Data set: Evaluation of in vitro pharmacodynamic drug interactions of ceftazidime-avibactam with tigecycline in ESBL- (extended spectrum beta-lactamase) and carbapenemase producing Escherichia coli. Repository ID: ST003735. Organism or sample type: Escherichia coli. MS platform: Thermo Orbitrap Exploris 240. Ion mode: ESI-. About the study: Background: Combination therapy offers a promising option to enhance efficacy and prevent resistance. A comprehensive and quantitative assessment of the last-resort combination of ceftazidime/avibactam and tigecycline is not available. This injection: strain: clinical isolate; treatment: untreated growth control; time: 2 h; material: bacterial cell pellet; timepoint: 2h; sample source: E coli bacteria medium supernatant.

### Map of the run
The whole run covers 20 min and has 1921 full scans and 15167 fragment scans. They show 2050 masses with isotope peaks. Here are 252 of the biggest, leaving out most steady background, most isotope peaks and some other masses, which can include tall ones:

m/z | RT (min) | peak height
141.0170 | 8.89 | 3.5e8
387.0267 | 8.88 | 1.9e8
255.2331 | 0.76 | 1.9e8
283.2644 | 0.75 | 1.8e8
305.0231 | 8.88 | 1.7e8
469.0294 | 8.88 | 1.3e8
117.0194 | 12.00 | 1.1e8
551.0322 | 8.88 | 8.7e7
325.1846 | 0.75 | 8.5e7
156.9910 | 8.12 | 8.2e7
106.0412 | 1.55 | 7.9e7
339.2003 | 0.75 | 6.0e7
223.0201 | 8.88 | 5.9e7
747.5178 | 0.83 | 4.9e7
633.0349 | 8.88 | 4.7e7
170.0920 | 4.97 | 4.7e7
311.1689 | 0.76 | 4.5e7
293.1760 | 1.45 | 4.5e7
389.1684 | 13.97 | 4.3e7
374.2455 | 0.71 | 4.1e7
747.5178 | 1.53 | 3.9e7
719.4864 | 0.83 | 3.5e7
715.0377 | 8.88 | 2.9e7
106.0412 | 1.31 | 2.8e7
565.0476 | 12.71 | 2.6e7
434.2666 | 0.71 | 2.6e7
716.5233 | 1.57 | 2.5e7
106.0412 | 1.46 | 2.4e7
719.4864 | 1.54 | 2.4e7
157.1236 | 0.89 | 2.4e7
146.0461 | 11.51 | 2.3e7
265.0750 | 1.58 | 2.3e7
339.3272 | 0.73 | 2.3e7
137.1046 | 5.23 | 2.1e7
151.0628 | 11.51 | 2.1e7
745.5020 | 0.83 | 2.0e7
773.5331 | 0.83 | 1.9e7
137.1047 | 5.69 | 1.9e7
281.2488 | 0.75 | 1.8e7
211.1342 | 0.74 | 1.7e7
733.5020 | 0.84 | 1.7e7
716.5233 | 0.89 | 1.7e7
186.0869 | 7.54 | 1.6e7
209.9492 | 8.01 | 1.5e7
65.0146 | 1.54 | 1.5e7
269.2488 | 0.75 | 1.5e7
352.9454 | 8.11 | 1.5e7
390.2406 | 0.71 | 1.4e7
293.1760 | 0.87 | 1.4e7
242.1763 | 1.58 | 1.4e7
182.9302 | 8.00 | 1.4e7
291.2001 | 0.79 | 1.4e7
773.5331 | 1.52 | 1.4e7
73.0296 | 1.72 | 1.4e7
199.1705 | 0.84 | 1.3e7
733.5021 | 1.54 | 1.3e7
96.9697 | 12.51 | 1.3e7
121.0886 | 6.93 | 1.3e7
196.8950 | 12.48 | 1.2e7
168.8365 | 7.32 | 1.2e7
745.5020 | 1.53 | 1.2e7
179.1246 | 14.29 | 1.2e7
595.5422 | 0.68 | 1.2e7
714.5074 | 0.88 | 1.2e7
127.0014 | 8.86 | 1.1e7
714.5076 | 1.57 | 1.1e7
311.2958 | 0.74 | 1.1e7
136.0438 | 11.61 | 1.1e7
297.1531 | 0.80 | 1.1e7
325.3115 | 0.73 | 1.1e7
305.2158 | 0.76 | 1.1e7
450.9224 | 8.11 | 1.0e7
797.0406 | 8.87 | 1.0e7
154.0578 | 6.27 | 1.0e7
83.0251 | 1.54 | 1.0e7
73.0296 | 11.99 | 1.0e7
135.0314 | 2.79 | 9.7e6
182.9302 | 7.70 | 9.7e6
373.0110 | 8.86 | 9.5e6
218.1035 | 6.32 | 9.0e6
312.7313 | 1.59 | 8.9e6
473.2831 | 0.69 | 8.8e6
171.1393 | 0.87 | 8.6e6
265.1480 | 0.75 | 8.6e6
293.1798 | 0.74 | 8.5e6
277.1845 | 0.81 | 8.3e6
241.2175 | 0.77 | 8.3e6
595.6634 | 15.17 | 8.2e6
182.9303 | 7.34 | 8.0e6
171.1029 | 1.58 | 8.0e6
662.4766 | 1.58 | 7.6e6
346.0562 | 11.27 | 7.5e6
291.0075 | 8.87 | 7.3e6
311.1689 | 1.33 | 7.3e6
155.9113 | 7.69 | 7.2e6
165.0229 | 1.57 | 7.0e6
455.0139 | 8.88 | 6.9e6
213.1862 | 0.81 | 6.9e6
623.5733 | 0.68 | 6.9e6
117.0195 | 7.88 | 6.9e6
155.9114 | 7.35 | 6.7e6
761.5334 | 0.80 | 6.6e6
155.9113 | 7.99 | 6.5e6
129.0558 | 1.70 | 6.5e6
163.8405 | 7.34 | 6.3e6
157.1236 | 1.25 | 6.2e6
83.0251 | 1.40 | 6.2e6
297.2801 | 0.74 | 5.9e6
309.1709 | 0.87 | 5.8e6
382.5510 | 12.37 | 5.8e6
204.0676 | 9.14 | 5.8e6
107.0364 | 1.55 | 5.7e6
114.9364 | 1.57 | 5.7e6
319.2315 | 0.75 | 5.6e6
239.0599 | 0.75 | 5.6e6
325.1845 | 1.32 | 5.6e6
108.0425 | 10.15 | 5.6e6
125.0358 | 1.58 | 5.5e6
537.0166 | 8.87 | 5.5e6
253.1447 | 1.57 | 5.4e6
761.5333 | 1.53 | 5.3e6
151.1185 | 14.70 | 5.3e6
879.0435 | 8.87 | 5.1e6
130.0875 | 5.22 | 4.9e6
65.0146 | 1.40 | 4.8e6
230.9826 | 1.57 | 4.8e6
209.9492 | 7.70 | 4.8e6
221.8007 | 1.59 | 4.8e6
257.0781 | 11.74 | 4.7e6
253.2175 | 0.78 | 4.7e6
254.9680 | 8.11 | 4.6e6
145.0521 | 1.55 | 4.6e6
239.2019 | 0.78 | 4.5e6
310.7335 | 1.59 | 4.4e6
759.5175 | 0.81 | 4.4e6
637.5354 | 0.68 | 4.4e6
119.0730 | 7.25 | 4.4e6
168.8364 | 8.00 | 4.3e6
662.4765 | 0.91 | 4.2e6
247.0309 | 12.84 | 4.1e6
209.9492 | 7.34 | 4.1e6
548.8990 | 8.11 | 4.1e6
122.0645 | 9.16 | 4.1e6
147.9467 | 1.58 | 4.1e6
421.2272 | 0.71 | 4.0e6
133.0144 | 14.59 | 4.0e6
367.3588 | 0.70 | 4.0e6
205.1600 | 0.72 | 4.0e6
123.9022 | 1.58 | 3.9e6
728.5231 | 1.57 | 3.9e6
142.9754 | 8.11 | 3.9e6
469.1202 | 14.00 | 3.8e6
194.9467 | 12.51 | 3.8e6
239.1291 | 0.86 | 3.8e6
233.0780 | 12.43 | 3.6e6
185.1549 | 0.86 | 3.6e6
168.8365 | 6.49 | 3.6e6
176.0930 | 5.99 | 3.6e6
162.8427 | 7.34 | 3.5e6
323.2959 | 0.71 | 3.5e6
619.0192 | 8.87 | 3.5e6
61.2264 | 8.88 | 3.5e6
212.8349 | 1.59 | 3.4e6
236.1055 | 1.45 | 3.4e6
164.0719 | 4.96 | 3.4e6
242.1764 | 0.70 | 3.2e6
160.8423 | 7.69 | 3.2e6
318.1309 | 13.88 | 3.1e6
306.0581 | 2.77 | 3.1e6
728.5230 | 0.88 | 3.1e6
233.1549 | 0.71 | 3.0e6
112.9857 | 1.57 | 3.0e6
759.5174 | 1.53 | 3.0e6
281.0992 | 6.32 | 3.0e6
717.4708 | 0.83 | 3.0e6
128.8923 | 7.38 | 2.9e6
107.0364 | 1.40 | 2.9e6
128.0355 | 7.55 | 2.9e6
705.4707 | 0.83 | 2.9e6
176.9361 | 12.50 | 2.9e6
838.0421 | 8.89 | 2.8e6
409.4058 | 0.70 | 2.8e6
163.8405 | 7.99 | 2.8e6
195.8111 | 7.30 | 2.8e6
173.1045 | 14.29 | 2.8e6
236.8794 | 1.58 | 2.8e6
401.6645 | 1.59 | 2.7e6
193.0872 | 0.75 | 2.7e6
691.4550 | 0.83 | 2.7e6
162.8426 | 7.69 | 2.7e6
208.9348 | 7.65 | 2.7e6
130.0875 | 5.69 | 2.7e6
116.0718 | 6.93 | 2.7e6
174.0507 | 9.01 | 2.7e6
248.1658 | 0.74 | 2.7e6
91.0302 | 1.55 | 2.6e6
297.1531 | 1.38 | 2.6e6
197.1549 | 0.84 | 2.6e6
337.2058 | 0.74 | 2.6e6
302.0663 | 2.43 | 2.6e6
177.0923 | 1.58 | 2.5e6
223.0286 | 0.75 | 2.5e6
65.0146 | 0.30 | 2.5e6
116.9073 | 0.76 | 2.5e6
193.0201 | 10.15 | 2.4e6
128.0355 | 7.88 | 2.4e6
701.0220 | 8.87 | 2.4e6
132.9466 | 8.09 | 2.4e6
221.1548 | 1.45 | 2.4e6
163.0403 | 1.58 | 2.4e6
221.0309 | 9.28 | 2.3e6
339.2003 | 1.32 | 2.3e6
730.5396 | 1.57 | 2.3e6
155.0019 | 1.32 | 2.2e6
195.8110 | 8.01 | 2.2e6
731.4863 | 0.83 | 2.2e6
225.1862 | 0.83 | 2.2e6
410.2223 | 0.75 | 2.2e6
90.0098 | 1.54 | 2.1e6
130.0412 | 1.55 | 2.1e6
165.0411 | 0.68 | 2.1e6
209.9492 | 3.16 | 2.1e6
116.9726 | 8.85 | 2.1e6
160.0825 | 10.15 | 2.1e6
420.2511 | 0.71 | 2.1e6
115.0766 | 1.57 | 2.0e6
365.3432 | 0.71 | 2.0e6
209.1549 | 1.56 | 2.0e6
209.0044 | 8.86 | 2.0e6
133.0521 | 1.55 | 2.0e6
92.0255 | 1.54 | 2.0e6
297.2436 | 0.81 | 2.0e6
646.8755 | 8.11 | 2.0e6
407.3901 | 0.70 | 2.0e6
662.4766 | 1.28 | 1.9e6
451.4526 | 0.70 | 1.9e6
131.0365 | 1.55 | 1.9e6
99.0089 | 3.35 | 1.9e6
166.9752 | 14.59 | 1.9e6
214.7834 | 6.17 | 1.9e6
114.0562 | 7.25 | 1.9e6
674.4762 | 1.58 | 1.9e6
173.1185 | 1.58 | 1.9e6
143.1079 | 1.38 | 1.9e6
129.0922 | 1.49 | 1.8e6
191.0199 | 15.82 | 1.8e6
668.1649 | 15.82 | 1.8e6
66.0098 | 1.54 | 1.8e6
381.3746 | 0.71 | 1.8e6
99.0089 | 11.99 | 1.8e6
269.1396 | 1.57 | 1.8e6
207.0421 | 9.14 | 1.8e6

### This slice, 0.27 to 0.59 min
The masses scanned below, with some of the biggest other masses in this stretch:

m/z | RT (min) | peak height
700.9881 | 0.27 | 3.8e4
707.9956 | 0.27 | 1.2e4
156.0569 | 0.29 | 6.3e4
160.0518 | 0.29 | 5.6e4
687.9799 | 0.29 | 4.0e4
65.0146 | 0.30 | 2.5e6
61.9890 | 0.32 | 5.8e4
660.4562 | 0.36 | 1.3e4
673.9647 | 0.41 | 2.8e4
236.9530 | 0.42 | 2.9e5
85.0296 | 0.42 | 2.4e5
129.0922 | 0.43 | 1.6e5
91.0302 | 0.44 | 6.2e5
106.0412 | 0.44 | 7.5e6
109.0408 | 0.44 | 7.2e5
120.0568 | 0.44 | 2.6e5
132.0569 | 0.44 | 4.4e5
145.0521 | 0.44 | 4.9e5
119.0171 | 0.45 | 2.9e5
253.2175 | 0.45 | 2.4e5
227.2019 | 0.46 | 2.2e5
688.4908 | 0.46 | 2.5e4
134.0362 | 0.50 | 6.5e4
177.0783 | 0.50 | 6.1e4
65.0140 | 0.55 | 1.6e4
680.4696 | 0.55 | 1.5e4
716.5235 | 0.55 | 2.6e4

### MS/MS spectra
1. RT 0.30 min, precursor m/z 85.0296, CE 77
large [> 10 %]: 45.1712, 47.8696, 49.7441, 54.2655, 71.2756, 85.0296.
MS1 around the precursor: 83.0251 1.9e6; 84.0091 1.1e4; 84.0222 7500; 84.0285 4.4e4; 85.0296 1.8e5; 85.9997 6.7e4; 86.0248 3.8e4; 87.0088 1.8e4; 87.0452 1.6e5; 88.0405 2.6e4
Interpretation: Tentative composition C4H5O2-. This scan alone may not settle the call. Much of the strong signal is not assigned to this ion.

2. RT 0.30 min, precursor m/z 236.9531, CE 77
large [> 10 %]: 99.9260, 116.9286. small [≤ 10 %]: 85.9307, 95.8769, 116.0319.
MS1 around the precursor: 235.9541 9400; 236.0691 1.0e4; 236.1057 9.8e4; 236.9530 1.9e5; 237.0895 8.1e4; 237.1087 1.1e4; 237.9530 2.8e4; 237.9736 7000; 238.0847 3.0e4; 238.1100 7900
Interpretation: Reads as inorganic or metal-containing ion. (p = 0.80)

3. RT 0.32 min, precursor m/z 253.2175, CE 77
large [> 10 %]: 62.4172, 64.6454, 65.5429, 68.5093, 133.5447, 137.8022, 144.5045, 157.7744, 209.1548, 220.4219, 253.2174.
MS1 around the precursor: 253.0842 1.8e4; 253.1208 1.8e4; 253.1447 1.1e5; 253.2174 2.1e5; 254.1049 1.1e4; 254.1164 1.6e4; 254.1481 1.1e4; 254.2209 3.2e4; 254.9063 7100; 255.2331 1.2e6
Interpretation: The ion is C16H29O2-. This scan alone may not settle the call.

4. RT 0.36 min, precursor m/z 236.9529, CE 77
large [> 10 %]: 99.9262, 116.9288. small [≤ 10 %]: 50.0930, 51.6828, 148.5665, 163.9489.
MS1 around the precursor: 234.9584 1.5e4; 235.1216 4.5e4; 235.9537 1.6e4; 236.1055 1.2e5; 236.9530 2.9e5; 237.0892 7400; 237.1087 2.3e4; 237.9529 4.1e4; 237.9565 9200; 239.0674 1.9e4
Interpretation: Reads as inorganic or metal-containing ion. This scan alone may not settle the call. (p = 0.78)

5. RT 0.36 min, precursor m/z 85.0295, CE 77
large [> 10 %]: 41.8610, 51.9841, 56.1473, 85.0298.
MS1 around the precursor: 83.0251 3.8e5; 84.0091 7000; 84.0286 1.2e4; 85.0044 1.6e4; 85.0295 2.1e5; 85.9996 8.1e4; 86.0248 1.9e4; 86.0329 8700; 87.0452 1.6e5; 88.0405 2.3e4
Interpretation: The ion is C4H5O2-. This scan alone may not settle the call.

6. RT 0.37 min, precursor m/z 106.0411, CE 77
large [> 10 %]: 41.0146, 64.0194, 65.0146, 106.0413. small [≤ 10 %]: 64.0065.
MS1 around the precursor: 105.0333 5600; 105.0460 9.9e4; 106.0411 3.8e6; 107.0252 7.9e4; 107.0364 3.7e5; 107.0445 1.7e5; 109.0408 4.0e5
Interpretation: C5H4N3-; most likely C5H5N3 as [M-H]-. No structure assigned. (p = 0.90).
Assigned peaks: m/z 64.0194 C4H2N- (loss of CH2N2); m/z 65.0146 C3HN2- (loss of C2H3N); m/z 106.0413 C5H4N3- (precursor)
Ranked candidates for C5H5N3 [M-H]-: 5-ethynyl-1H-imidazol-2-amine, C#Cc1cnc(N)[nH]1 (11%); CC(CC#N)=NC#N (in silico) (4%); something else (85%)

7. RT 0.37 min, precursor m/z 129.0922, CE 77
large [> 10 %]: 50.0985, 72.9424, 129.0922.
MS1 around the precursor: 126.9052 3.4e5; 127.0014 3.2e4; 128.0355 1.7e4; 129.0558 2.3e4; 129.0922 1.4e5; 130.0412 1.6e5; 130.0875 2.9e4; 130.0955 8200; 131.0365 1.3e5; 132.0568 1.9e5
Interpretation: The ion is C7H13O2-. This scan alone may not settle the call.

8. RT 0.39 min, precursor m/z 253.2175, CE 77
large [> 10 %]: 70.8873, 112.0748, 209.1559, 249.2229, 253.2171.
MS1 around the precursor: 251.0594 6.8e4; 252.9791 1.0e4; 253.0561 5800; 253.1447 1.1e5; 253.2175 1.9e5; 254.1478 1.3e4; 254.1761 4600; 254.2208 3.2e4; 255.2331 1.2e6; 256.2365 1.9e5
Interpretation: The ion is C16H29O2-. This scan alone may not settle the call.

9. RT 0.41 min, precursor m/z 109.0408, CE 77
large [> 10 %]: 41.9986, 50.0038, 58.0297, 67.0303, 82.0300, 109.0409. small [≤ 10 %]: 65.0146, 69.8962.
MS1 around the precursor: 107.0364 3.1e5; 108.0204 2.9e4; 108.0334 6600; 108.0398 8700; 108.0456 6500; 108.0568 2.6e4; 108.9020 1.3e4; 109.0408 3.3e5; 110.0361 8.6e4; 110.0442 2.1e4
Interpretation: C5H5N2O-; most likely C5H6N2O as [M-H]-. No structure assigned. (p = 0.97).
Assigned peaks: m/z 41.9986 CNO- (loss of C4H5N); m/z 50.0038 C3N- (loss of C2H5NO); m/z 65.0146 C3HN2- (loss of C2H4O); m/z 67.0303 C3H3N2- (loss of C2H2O); m/z 82.0300 C4H4NO- (loss of HCN); m/z 109.0409 C5H5N2O- (precursor)
Ranked candidates for C5H6N2O [M-H]-: N-(1-cyanoethenyl)acetamide, C=C(C#N)NC(C)=O (8%); 1-(1H-pyrazol-4-yl)ethanone, CC(=O)c1cn[nH]c1 (8%); something else (84%)

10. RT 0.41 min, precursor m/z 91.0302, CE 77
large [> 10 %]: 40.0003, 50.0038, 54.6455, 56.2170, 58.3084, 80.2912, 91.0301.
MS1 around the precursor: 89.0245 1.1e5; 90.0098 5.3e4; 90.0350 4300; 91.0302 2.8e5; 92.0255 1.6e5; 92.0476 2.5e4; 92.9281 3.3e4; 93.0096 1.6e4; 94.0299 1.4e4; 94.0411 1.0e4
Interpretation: The ion is C5H3N2-. This scan alone may not settle the call.

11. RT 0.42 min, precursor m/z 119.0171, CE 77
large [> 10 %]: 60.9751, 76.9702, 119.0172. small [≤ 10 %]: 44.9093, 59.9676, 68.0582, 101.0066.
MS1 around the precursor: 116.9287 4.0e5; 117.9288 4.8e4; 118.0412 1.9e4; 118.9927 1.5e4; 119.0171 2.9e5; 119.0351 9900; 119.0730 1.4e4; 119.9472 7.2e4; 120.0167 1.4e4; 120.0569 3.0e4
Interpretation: Tentative composition C4H7O2S-. (p = 0.51).
Assigned peaks: m/z 60.9751 CHOS- (loss of C3H6O); m/z 76.9702 CHO2S- (loss of C3H6); m/z 101.0066 C4H5OS- (loss of H2O); m/z 119.0172 C4H7O2S- (precursor)

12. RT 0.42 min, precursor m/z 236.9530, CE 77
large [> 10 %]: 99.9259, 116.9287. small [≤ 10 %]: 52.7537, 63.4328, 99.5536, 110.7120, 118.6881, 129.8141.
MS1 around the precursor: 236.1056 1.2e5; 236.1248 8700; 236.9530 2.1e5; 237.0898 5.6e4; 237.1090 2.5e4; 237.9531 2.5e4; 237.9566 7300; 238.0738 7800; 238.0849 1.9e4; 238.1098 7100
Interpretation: Reads as inorganic or metal-containing ion. This scan alone may not settle the call. (p = 0.78)

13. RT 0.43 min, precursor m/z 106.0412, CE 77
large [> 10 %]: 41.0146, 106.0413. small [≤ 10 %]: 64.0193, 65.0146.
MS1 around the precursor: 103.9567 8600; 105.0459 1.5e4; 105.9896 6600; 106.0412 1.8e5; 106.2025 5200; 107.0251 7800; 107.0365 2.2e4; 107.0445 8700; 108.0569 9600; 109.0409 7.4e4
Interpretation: C5H4N3-; most likely C5H5N3 as [M-H]-. No structure assigned. (p = 0.90).
Assigned peaks: m/z 64.0193 C4H2N- (loss of CH2N2); m/z 65.0146 C3HN2- (loss of C2H3N); m/z 106.0413 C5H4N3- (precursor)
Ranked candidates for C5H5N3 [M-H]-: 5-ethynyl-1H-imidazol-2-amine, C#Cc1cnc(N)[nH]1 (11%); CC(CC#N)=NC#N (in silico) (4%); something else (85%)

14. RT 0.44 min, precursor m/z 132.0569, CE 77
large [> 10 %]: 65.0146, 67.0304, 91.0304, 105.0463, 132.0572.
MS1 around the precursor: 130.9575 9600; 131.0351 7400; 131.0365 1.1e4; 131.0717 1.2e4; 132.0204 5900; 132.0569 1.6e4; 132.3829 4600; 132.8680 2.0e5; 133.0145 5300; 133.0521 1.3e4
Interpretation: C7H6N3-; most likely C7H7N3 as [M-H]-. No structure assigned. (p = 0.98).
Assigned peaks: m/z 65.0146 C3HN2- (loss of C4H5N); m/z 67.0304 C3H3N2- (loss of C4H3N); m/z 91.0304 C5H3N2- (loss of C2H3N); m/z 105.0463 C6H5N2- (loss of HCN); m/z 132.0572 C7H6N3- (precursor)
Ranked candidates for C7H7N3 [M-H]-: imidazo[1,2-a]pyridin-5-amine, Nc1cccc2nccn12 (9%); 1-(1H-pyrrol-2-yl)imidazole, c1c[nH]c(-n2ccnc2)c1 (8%); 1-(1H-pyrrol-3-yl)imidazole, c1cn(-c2cc[nH]c2)cn1 (3%); something else (80%)

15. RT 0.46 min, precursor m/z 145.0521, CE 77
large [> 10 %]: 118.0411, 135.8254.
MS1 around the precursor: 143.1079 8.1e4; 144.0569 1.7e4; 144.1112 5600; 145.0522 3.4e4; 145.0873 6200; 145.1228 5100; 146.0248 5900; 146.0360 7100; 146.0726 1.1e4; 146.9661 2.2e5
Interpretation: The ion is C7H5N4-. This scan alone may not settle the call. (p = 0.98).
Assigned peaks: m/z 118.0411 C6H4N3- (loss of HCN)

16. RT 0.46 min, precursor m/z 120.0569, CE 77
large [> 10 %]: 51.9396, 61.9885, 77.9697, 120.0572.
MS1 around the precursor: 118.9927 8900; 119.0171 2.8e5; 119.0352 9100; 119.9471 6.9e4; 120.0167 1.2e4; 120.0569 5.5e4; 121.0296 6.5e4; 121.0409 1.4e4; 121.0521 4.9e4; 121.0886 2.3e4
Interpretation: The ion is C6H6N3-. This scan alone may not settle the call. Much of the strong signal is not assigned to this ion. The spectrum may be mixed.

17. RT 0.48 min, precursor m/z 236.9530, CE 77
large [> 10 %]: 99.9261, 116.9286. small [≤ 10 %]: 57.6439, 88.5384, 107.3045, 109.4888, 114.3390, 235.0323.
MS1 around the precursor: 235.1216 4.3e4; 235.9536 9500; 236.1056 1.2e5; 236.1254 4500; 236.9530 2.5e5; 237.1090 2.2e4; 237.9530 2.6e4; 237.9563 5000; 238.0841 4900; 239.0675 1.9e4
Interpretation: Reads as inorganic or metal-containing ion. This scan alone may not settle the call. (p = 0.78)

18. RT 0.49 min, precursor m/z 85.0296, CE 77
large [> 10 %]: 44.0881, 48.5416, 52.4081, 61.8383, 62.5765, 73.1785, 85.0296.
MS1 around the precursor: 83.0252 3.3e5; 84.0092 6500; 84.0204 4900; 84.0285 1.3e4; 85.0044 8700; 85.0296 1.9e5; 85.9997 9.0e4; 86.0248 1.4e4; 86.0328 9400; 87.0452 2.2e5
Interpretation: Tentative composition C4H5O2-. This scan alone may not settle the call. Much of the strong signal is not assigned to this ion.

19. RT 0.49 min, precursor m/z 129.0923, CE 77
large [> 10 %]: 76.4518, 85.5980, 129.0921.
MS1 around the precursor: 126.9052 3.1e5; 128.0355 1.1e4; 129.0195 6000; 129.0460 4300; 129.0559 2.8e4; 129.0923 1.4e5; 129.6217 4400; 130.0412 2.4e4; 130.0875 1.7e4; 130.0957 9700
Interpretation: The ion is C7H13O2-. This scan alone may not settle the call.

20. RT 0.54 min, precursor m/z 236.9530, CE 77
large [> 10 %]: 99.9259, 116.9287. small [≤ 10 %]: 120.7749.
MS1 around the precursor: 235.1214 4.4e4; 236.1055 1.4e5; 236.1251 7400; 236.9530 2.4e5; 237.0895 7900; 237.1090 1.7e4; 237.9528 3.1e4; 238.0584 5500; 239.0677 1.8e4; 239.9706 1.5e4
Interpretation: Reads as inorganic or metal-containing ion. This scan alone may not settle the call. (p = 0.78)

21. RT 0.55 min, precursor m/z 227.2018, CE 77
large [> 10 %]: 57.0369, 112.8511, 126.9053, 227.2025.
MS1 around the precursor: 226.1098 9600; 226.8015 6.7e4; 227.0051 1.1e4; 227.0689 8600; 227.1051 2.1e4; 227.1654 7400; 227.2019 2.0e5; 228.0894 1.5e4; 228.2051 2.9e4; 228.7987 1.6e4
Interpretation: C14H27O2-; most likely C14H28O2 as [M-H]-. No structure assigned.

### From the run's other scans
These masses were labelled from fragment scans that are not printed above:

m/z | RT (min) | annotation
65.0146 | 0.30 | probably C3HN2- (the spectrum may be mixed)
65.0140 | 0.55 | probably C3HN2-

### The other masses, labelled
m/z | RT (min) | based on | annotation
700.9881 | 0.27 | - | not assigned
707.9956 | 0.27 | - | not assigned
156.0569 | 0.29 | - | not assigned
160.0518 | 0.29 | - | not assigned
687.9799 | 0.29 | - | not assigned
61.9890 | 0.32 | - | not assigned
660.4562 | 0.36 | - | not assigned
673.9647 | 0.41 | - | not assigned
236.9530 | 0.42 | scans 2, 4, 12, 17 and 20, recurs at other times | probably an inorganic or metal-containing ion (perhaps background, or a peak's tail)
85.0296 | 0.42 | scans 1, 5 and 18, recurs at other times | tentatively C4H5O2- (the spectrum may be mixed) (perhaps background, or a peak's tail)
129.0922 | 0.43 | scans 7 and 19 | probably C7H13O2-
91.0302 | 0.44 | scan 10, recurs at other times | probably C5H3N2- (perhaps background, or a peak's tail)
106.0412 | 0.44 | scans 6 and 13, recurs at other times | probably C5H5N3 [M-H]- (perhaps background, or a peak's tail)
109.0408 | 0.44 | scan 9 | probably C5H6N2O [M-H]-
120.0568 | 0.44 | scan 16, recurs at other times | probably C6H6N3- (the spectrum may be mixed) (perhaps background, or a peak's tail)
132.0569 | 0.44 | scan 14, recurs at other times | probably C7H7N3 [M-H]- (perhaps background, or a peak's tail)
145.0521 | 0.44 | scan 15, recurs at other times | probably C7H5N4- (perhaps background, or a peak's tail)
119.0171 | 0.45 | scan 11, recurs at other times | tentatively C4H7O2S- (perhaps background, or a peak's tail)
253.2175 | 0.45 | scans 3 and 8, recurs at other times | probably C16H29O2- (perhaps background, or a peak's tail)
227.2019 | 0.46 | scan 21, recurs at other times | probably C14H28O2 [M-H]- (perhaps background, or a peak's tail)
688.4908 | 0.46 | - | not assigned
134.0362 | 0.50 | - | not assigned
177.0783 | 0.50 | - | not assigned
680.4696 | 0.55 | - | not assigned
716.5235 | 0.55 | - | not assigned